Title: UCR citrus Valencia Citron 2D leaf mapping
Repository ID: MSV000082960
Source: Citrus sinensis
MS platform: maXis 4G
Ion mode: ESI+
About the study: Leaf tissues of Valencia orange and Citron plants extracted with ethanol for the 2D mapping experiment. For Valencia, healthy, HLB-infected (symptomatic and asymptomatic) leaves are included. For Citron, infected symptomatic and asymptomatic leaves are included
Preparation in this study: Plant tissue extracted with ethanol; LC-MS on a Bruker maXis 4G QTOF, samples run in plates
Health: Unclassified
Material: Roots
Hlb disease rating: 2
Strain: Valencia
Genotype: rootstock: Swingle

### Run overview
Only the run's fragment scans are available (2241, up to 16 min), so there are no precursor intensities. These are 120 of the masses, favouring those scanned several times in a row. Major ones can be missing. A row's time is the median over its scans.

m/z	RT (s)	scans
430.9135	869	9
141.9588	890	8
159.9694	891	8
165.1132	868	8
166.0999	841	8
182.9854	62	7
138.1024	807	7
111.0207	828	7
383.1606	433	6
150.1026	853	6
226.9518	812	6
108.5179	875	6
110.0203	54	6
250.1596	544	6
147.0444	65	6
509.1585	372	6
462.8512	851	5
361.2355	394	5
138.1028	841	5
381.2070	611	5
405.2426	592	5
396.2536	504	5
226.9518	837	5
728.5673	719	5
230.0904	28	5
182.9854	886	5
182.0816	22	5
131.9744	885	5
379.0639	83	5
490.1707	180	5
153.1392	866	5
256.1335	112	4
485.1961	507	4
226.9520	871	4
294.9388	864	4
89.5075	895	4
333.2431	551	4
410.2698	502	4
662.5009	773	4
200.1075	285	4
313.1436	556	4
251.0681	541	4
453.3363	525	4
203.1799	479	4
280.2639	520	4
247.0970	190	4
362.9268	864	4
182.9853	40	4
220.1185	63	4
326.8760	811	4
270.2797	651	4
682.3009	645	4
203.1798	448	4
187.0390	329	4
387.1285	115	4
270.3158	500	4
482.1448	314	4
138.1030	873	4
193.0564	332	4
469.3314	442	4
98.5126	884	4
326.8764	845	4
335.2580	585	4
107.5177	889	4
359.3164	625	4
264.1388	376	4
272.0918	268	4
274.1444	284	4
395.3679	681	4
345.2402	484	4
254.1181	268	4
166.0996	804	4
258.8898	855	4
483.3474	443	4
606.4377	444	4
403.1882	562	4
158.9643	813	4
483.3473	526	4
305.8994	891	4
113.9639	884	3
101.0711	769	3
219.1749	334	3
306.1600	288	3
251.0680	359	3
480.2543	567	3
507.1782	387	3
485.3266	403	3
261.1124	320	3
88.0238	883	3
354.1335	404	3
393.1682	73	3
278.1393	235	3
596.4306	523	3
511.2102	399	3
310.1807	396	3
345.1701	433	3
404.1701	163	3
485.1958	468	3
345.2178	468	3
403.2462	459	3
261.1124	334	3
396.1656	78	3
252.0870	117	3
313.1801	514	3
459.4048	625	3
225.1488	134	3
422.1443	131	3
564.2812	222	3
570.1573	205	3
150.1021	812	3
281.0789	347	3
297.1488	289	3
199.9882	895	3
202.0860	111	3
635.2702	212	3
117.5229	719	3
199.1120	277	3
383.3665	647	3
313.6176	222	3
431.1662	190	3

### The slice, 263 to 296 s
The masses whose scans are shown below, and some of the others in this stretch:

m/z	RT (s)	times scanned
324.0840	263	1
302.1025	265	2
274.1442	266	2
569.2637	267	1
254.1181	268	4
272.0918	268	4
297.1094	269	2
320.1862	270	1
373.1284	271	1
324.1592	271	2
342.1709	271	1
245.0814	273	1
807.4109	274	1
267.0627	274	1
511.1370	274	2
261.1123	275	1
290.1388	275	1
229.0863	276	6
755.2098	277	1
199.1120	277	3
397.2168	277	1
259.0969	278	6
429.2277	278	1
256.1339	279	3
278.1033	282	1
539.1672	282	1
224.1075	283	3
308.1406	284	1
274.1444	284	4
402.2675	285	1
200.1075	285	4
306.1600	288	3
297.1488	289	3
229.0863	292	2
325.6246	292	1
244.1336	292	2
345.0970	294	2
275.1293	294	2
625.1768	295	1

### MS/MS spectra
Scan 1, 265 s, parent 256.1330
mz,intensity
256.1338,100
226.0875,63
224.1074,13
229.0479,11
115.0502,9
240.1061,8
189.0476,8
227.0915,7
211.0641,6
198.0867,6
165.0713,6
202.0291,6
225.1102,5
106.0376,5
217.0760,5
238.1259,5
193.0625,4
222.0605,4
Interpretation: Likely formula C16H17NO2 ([M+H]+, ion C16H18NO2+).
Candidates for C16H17NO2 [M+H]+, with the chance of each: Carbazomycin A, COc1c(C)c(C)c2[nH]c3ccccc3c2c1OC: 20% | something else: 80%
Assigned peaks: 165.0713 C13H9+ (loss of C3H9NO2) | 224.1074 C15H14NO+ (loss of CH4O) | 226.0875 C14H12NO2+ (loss of C2H6) | 256.1338 C16H18NO2+ precursor

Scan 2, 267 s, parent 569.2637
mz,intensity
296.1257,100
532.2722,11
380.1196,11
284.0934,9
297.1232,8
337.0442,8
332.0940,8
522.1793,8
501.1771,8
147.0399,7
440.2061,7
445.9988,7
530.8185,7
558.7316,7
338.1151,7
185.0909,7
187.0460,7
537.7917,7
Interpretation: Likely formula C16H19NO3 ([2M+Na]+, ion C32H38N2NaO6+). This ion alone may not settle the call.
Assigned peaks: 147.0399 C4H7N2O4+ | 284.0934 C16H14NO4+ | 296.1257 C16H19NNaO3+ | 332.0940 C20H14NO4+ | 532.2722 C32H38NO6+ (loss of NNa)

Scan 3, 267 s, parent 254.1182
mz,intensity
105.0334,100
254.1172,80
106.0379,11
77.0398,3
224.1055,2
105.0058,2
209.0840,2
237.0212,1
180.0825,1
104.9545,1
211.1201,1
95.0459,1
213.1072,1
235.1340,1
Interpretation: Composition C16H16NO2+; not identified further.
Assigned peaks: 105.0334 C7H5O+ | 254.1172 C16H16NO2+ precursor

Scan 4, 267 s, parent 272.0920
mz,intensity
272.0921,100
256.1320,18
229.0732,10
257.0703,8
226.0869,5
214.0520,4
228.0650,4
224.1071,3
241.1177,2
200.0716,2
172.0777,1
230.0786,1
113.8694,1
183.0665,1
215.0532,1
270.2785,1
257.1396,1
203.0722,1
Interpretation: Likely formula C15H13NO4 ([M+H]+, ion C15H14NO4+).
Candidates for C15H13NO4 [M+H]+, with the chance of each: Pummeline, COc1cc(O)c2c(=O)c3ccc(O)cc3n(C)c2c1: 6% | 1-hydroxy-3,7-dimethoxy-10H-acridin-9-one, COc1cc(O)c2c(=O)c3cc(OC)ccc3[nH]c2c1: 4% | something else: 90%
Assigned peaks: 183.0665 C9H11O4+ (loss of C6H3N) | 200.0716 C12H10NO2+ (loss of C3H4O2) | 203.0722 C12H11O3+ (loss of C3H3NO) | 214.0520 C12H8NO3+ (loss of C3H6O) | 226.0869 C14H12NO2+ (loss of CH2O2) | 228.0650 C13H10NO3+ (loss of C2H4O) | 272.0921 C15H14NO4+ precursor

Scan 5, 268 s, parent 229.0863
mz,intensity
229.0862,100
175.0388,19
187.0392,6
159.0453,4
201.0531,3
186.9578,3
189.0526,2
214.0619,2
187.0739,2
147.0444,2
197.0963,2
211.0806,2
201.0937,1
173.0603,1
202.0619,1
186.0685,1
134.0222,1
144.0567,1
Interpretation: Likely formula C14H12O3 ([M+H]+, ion C14H13O3+).
Assigned peaks: 147.0444 C9H7O2+ (loss of C5H6O) | 159.0453 C10H7O2+ (loss of C4H6O) | 173.0603 C11H9O2+ (loss of C3H4O) | 175.0388 C10H7O3+ (loss of C4H6) | 187.0392 C11H7O3+ (loss of C3H6) | 201.0531 C12H9O3+ (loss of C2H4) | 229.0862 C14H13O3+ precursor

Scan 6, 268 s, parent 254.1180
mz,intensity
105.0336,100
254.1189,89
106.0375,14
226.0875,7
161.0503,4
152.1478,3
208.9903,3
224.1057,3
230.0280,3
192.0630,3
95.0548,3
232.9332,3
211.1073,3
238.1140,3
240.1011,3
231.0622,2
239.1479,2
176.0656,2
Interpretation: Composition C16H16NO2+; not identified further. This scan alone may not settle the call.
Assigned peaks: 105.0336 C7H5O+ | 226.0875 C14H12NO2+ (loss of C2H4) | 254.1189 C16H16NO2+ precursor

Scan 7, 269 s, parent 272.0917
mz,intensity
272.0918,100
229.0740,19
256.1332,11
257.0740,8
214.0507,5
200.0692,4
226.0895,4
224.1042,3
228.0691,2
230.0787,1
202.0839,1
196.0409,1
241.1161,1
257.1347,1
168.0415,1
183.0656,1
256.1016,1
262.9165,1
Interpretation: Ion formula probably C15H14NO4+. This scan alone may not settle the call.
Candidates for C15H13NO4 [M+H]+, with the chance of each: 6,7-dimethoxy-2-methyl-9H-carbazole-1,4-dione, COc1cc2[nH]c3c(c2cc1OC)C(=O)C=C(C)C3=O: 10% | Pummeline, COc1cc(O)c2c(=O)c3ccc(O)cc3n(C)c2c1: 5% | 1-hydroxy-5,7-dimethoxy-10H-acridin-9-one, COc1cc(OC)c2[nH]c3cccc(O)c3c(=O)c2c1: 5% | 1-hydroxy-3,7-dimethoxy-10H-acridin-9-one, COc1cc(O)c2c(=O)c3cc(OC)ccc3[nH]c2c1: 3% | something else: 77%
Assigned peaks: 183.0656 C9H11O4+ (loss of C6H3N) | 200.0692 C12H10NO2+ (loss of C3H4O2) | 214.0507 C12H8NO3+ (loss of C3H6O) | 272.0918 C15H14NO4+ precursor

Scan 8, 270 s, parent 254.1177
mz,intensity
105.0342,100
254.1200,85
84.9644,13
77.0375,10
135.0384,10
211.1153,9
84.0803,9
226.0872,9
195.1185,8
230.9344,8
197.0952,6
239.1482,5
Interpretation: Ion formula probably C16H16NO2+.
Assigned peaks: 77.0375 C6H5+ | 84.0803 C5H10N+ | 105.0342 C7H5O+ | 195.1185 C15H15+ (loss of CHNO2) | 197.0952 C14H13O+ (loss of C2H3NO) | 226.0872 C14H12NO2+ (loss of C2H4) | 254.1200 C16H16NO2+ precursor

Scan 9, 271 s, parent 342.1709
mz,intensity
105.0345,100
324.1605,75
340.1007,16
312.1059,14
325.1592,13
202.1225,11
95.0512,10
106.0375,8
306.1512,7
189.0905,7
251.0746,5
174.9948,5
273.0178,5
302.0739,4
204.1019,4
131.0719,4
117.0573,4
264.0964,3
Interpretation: Composition C20H24NO4+; not identified further.
Assigned peaks: 105.0345 C7H5O+ | 189.0905 C12H13O2+ | 202.1225 C13H16NO+ | 204.1019 C12H14NO2+ | 306.1512 C20H20NO2+ (loss of 2 H2O) | 324.1605 C20H22NO3+ (loss of H2O)

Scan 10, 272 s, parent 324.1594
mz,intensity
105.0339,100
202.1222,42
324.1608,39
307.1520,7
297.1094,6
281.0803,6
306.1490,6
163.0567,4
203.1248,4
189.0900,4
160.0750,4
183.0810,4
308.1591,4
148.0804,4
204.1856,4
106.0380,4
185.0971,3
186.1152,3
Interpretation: Ion formula probably C20H22NO3+.
Assigned peaks: 105.0339 C7H5O+ | 160.0750 C10H10NO+ | 183.0810 C13H11O+ | 189.0900 C12H13O2+ | 202.1222 C13H16NO+ | 306.1490 C20H20NO2+ (loss of H2O) | 324.1608 C20H22NO3+ precursor

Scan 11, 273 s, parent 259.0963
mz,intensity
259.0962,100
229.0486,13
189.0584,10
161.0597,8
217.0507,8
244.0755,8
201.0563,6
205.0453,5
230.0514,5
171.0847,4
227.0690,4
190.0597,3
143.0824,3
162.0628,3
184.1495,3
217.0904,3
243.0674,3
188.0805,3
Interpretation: Composition C15H15O4+; not identified further.

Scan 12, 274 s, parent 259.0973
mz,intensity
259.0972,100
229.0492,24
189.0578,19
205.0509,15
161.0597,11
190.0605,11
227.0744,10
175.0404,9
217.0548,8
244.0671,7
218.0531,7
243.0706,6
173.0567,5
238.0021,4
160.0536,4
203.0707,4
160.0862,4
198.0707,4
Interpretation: Likely formula C15H14O4 ([M+H]+, ion C15H15O4+).

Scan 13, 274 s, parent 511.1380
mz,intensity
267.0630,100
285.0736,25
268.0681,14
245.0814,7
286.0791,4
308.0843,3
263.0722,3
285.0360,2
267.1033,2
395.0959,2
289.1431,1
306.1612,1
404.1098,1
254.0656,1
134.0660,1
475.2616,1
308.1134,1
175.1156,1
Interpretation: Ion formula probably C28H24NaO8+.
Assigned peaks: 245.0814 C14H13O4+ | 267.0630 C14H12NaO4+

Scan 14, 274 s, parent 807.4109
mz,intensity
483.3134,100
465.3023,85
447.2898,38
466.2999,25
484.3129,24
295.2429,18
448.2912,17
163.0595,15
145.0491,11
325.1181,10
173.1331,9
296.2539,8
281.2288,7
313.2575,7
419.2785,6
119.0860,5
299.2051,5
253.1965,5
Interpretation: Ion formula probably C42H63O15+.
Assigned peaks: 119.0860 C9H11+ | 145.0491 C6H9O4+ | 163.0595 C6H11O5+ | 173.1331 C13H17+ | 253.1965 C19H25+ | 281.2288 C21H29+ | 295.2429 C22H31+ | 419.2785 C25H39O5+ | 447.2898 C30H39O3+ | 483.3134 C30H43O5+

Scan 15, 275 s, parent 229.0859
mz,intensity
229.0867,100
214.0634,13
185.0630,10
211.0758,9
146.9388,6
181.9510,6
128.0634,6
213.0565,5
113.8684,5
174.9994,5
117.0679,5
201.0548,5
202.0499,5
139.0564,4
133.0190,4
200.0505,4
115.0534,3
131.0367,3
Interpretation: Likely formula C14H12O3 ([M+H]+, ion C14H13O3+).

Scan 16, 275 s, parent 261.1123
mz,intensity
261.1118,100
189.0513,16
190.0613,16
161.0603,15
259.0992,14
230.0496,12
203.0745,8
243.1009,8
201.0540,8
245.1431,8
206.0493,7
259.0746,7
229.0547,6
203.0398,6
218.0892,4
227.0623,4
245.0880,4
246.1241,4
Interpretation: Likely formula C15H16O4 ([M+H]+, ion C15H17O4+).

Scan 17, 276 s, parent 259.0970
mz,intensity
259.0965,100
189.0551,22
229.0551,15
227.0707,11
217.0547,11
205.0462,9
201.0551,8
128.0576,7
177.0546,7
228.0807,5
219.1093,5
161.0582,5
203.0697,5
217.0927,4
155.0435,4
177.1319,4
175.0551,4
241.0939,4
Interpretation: Composition C15H15O4+; not identified further.

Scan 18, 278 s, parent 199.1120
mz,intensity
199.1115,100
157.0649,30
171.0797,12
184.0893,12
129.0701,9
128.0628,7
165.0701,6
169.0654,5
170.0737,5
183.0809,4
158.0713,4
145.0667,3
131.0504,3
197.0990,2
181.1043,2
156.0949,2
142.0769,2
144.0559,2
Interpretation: Composition C14H15O+; not identified further.
Assigned peaks: 129.0701 C10H9+ (loss of C4H6O) | 131.0504 C9H7O+ (loss of C5H8) | 157.0649 C11H9O+ (loss of C3H6) | 165.0701 C13H9+ | 169.0654 C12H9O+ (loss of C2H6) | 171.0797 C12H11O+ (loss of C2H4) | 183.0809 C13H11O+ (loss of CH4) | 199.1115 C14H15O+ precursor

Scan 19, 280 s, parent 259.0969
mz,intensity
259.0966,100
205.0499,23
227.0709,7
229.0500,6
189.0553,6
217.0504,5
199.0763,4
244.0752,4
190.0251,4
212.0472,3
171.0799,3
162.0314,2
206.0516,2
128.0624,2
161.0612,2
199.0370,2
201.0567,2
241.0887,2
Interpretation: Composition C15H15O4+; not identified further.
Assigned peaks: 161.0612 C10H9O2+ (loss of C5H6O2) | 171.0799 C12H11O+ (loss of C3H4O3) | 189.0553 C11H9O3+ (loss of C4H6O) | 199.0763 C13H11O2+ (loss of C2H4O2) | 201.0567 C12H9O3+ (loss of C3H6O) | 205.0499 C11H9O4+ (loss of C4H6) | 217.0504 C12H9O4+ (loss of C3H6) | 227.0709 C14H11O3+ (loss of CH4O) | 229.0500 C13H9O4+ (loss of C2H6) | 259.0966 C15H15O4+ precursor

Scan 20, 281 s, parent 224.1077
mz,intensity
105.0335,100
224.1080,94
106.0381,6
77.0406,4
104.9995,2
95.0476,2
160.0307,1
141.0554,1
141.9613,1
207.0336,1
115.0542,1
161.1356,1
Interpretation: Composition C15H14NO+; not identified further.
Assigned peaks: 105.0335 C7H5O+ | 224.1080 C15H14NO+ precursor

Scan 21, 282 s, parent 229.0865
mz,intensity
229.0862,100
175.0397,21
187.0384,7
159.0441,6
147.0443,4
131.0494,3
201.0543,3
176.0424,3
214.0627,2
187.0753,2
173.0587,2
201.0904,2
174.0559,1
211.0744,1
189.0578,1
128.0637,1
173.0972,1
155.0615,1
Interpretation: Composition C14H13O3+; not identified further.
Assigned peaks: 131.0494 C9H7O+ (loss of C5H6O2) | 147.0443 C9H7O2+ (loss of C5H6O) | 159.0441 C10H7O2+ (loss of C4H6O) | 173.0587 C11H9O2+ (loss of C3H4O) | 173.0972 C12H13O+ (loss of C2O2) | 175.0397 C10H7O3+ (loss of C4H6) | 187.0384 C11H7O3+ (loss of C3H6) | 187.0753 C12H11O2+ (loss of C2H2O) | 201.0543 C12H9O3+ (loss of C2H4) | 201.0904 C13H13O2+ (loss of CO) | 211.0744 C14H11O2+ (loss of H2O) | 229.0862 C14H13O3+ precursor

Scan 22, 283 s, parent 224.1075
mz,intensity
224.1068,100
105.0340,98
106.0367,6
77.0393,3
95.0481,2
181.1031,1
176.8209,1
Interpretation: Composition C15H14NO+; not identified further.
Assigned peaks: 105.0340 C7H5O+ | 224.1068 C15H14NO+ precursor

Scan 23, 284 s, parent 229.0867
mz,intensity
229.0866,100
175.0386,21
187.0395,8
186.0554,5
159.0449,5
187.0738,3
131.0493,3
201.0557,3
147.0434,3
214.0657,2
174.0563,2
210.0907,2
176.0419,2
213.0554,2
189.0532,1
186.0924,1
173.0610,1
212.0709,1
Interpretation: Composition C14H13O3+; not identified further.
Assigned peaks: 131.0493 C9H7O+ (loss of C5H6O2) | 147.0434 C9H7O2+ (loss of C5H6O) | 159.0449 C10H7O2+ (loss of C4H6O) | 173.0610 C11H9O2+ (loss of C3H4O) | 175.0386 C10H7O3+ (loss of C4H6) | 187.0395 C11H7O3+ (loss of C3H6) | 189.0532 C11H9O3+ (loss of C3H4) | 201.0557 C12H9O3+ (loss of C2H4) | 213.0554 C13H9O3+ (loss of CH4) | 229.0866 C14H13O3+ precursor

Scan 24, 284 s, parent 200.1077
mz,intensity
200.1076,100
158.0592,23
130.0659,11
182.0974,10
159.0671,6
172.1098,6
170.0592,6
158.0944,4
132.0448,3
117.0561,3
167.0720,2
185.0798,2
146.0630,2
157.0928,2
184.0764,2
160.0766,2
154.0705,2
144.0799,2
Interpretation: Likely formula C13H13NO ([M+H]+, ion C13H14NO+).
Candidates for C13H13NO [M+H]+, with the chance of each: 3-(3'-Methyl-2'-butenylidene)-2-indolinone, CC(C)=CC=C1C(=O)Nc2ccccc21: 18% | 2-(3-methylbut-2-enylidene)-1H-indol-3-one, CC(C)=CC=C1Nc2ccccc2C1=O: 14% | 7,7-dimethyl-1H-pyrano[2,3-g]indole, CC1(C)C=Cc2c(ccc3cc[nH]c23)O1: 6% | something else: 62%
Assigned peaks: 130.0659 C9H8N+ (loss of C4H6O) | 132.0448 C8H6NO+ (loss of C5H8) | 144.0799 C10H10N+ (loss of C3H4O) | 158.0592 C10H8NO+ (loss of C3H6) | 160.0766 C10H10NO+ (loss of C3H4) | 170.0592 C11H8NO+ (loss of C2H6) | 182.0974 C13H12N+ (loss of H2O) | 184.0764 C12H10NO+ (loss of CH4) | 200.1076 C13H14NO+ precursor

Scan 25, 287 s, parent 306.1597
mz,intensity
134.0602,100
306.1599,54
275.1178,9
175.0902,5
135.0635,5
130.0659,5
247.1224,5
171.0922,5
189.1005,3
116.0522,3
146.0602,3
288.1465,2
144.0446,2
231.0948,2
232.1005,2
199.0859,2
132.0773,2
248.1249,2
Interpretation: Likely formula C19H19N3O ([M+H]+, ion C19H20N3O+).
Assigned peaks: 130.0659 C9H8N+ | 134.0602 C8H8NO+ | 171.0922 C11H11N2+ | 247.1224 C17H15N2+ (loss of C2H5NO) | 275.1178 C18H15N2O+ (loss of CH5N) | 306.1599 C19H20N3O+ precursor

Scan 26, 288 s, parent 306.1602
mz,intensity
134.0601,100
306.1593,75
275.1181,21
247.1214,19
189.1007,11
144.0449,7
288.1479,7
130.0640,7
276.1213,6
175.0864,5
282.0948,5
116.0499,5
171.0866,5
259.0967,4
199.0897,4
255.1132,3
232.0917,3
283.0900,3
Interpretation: Likely formula C19H19N3O ([M+H]+, ion C19H20N3O+).
Assigned peaks: 116.0499 C8H6N+ | 130.0640 C9H8N+ | 134.0601 C8H8NO+ | 144.0449 C9H6NO+ | 175.0864 C10H11N2O+ | 189.1007 C11H13N2O+ | 247.1214 C17H15N2+ (loss of C2H5NO) | 275.1181 C18H15N2O+ (loss of CH5N) | 288.1479 C19H18N3+ (loss of H2O) | 306.1593 C19H20N3O+ precursor

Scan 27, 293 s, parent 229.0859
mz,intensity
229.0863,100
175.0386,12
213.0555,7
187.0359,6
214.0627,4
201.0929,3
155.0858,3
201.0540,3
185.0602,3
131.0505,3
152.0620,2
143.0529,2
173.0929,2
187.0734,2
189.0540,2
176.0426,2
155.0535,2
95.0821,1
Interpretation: Likely formula C14H12O3 ([M+H]+, ion C14H13O3+).
Candidates for C14H12O3 [M+H]+, with the chance of each: Seselin, CC1(C)C=Cc2c(ccc3ccc(=O)oc23)O1: 9% | Xanthyletin, CC1(C)C=Cc2cc3ccc(=O)oc3cc2O1: 9% | something else: 82%
Assigned peaks: 131.0505 C9H7O+ (loss of C5H6O2) | 155.0858 C12H11+ (loss of C2H2O3) | 175.0386 C10H7O3+ (loss of C4H6) | 185.0602 C12H9O2+ (loss of C2H4O) | 189.0540 C11H9O3+ (loss of C3H4) | 201.0540 C12H9O3+ (loss of C2H4) | 201.0929 C13H13O2+ (loss of CO) | 213.0555 C13H9O3+ (loss of CH4) | 229.0863 C14H13O3+ precursor

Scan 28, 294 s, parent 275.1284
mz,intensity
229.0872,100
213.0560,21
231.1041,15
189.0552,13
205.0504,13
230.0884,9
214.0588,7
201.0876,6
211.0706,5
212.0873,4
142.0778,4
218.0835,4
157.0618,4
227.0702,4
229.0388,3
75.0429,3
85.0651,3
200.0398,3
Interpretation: Likely formula C16H18O4 ([M+H]+, ion C16H19O4+).
Candidates for C16H18O4 [M+H]+, with the chance of each: CCOC(C)(C)C=Cc1cc2ccc(=O)oc2cc1O (in silico): 6% | CCOC(C)(C)C1Cc2cc3ccc(=O)oc3cc2O1 (in silico): 5% | CCOC1Cc2cc3ccc(=O)oc3cc2OC1(C)C (in silico): 3% | something else: 86%
Assigned peaks: 189.0552 C11H9O3+ (loss of C5H10O) | 205.0504 C11H9O4+ (loss of C5H10) | 213.0560 C13H9O3+ | 229.0872 C14H13O3+ (loss of C2H6O)

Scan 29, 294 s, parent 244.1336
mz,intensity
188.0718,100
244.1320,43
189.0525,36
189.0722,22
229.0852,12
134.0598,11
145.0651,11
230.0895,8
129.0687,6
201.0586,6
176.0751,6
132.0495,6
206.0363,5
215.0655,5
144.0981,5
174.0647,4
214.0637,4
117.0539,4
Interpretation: Likely formula C15H17NO2 ([M+H]+, ion C15H18NO2+).
Assigned peaks: 129.0687 C10H9+ | 134.0598 C8H8NO+ | 145.0651 C10H9O+ (loss of C5H9NO) | 188.0718 C11H10NO2+ (loss of C4H8) | 244.1320 C15H18NO2+ precursor

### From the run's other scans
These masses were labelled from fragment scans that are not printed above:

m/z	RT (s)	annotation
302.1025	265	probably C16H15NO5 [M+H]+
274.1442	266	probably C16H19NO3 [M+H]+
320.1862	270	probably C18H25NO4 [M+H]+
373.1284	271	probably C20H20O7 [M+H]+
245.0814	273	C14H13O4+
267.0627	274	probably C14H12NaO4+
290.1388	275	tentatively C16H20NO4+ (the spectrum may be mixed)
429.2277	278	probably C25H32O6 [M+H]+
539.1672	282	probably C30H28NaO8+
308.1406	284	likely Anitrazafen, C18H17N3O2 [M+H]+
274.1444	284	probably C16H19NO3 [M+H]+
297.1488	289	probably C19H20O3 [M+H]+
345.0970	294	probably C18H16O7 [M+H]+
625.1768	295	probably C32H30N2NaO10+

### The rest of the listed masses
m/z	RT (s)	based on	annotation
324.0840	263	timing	probably [M+Na]+ of the molecule that gives 302.1025 (C16H15NO5)
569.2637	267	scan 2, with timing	probably [2M+Na]+ of the molecule that gives 274.1442 (C16H19NO3)
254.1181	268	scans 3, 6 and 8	C16H16NO2+
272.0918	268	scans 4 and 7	probably C15H13NO4 [M+H]+
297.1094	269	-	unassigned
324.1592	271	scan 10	tentatively C20H22NO3+
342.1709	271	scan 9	C20H24NO4+
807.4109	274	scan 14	tentatively C42H63O15+
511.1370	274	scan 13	tentatively C28H24NaO8+
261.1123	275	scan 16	probably C15H16O4 [M+H]+
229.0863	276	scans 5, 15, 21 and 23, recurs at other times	probably C14H12O3 [M+H]+ (perhaps background, or a peak's tail)
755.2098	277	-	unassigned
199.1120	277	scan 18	C14H15O+
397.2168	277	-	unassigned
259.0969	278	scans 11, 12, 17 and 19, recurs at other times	probably C15H14O4 [M+H]+ (perhaps background, or a peak's tail)
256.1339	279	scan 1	probably C16H17NO2 [M+H]+
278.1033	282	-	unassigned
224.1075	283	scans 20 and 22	C15H14NO+
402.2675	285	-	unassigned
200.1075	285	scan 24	probably C13H13NO [M+H]+
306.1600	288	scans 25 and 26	probably C19H19N3O [M+H]+
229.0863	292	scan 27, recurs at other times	probably C14H12O3 [M+H]+ (perhaps background, or a peak's tail)
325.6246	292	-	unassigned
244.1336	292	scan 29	probably C15H17NO2 [M+H]+
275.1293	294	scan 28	probably C16H18O4 [M+H]+

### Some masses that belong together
- At 265 s, 2 masses probably come from one molecule, C16H15NO5: 302.1025 [M+H]+ and 324.0840 [M+Na]+.
- At 266 s, 2 masses probably come from one molecule, C16H19NO3: 274.1442 [M+H]+ and 569.2637 [2M+Na]+.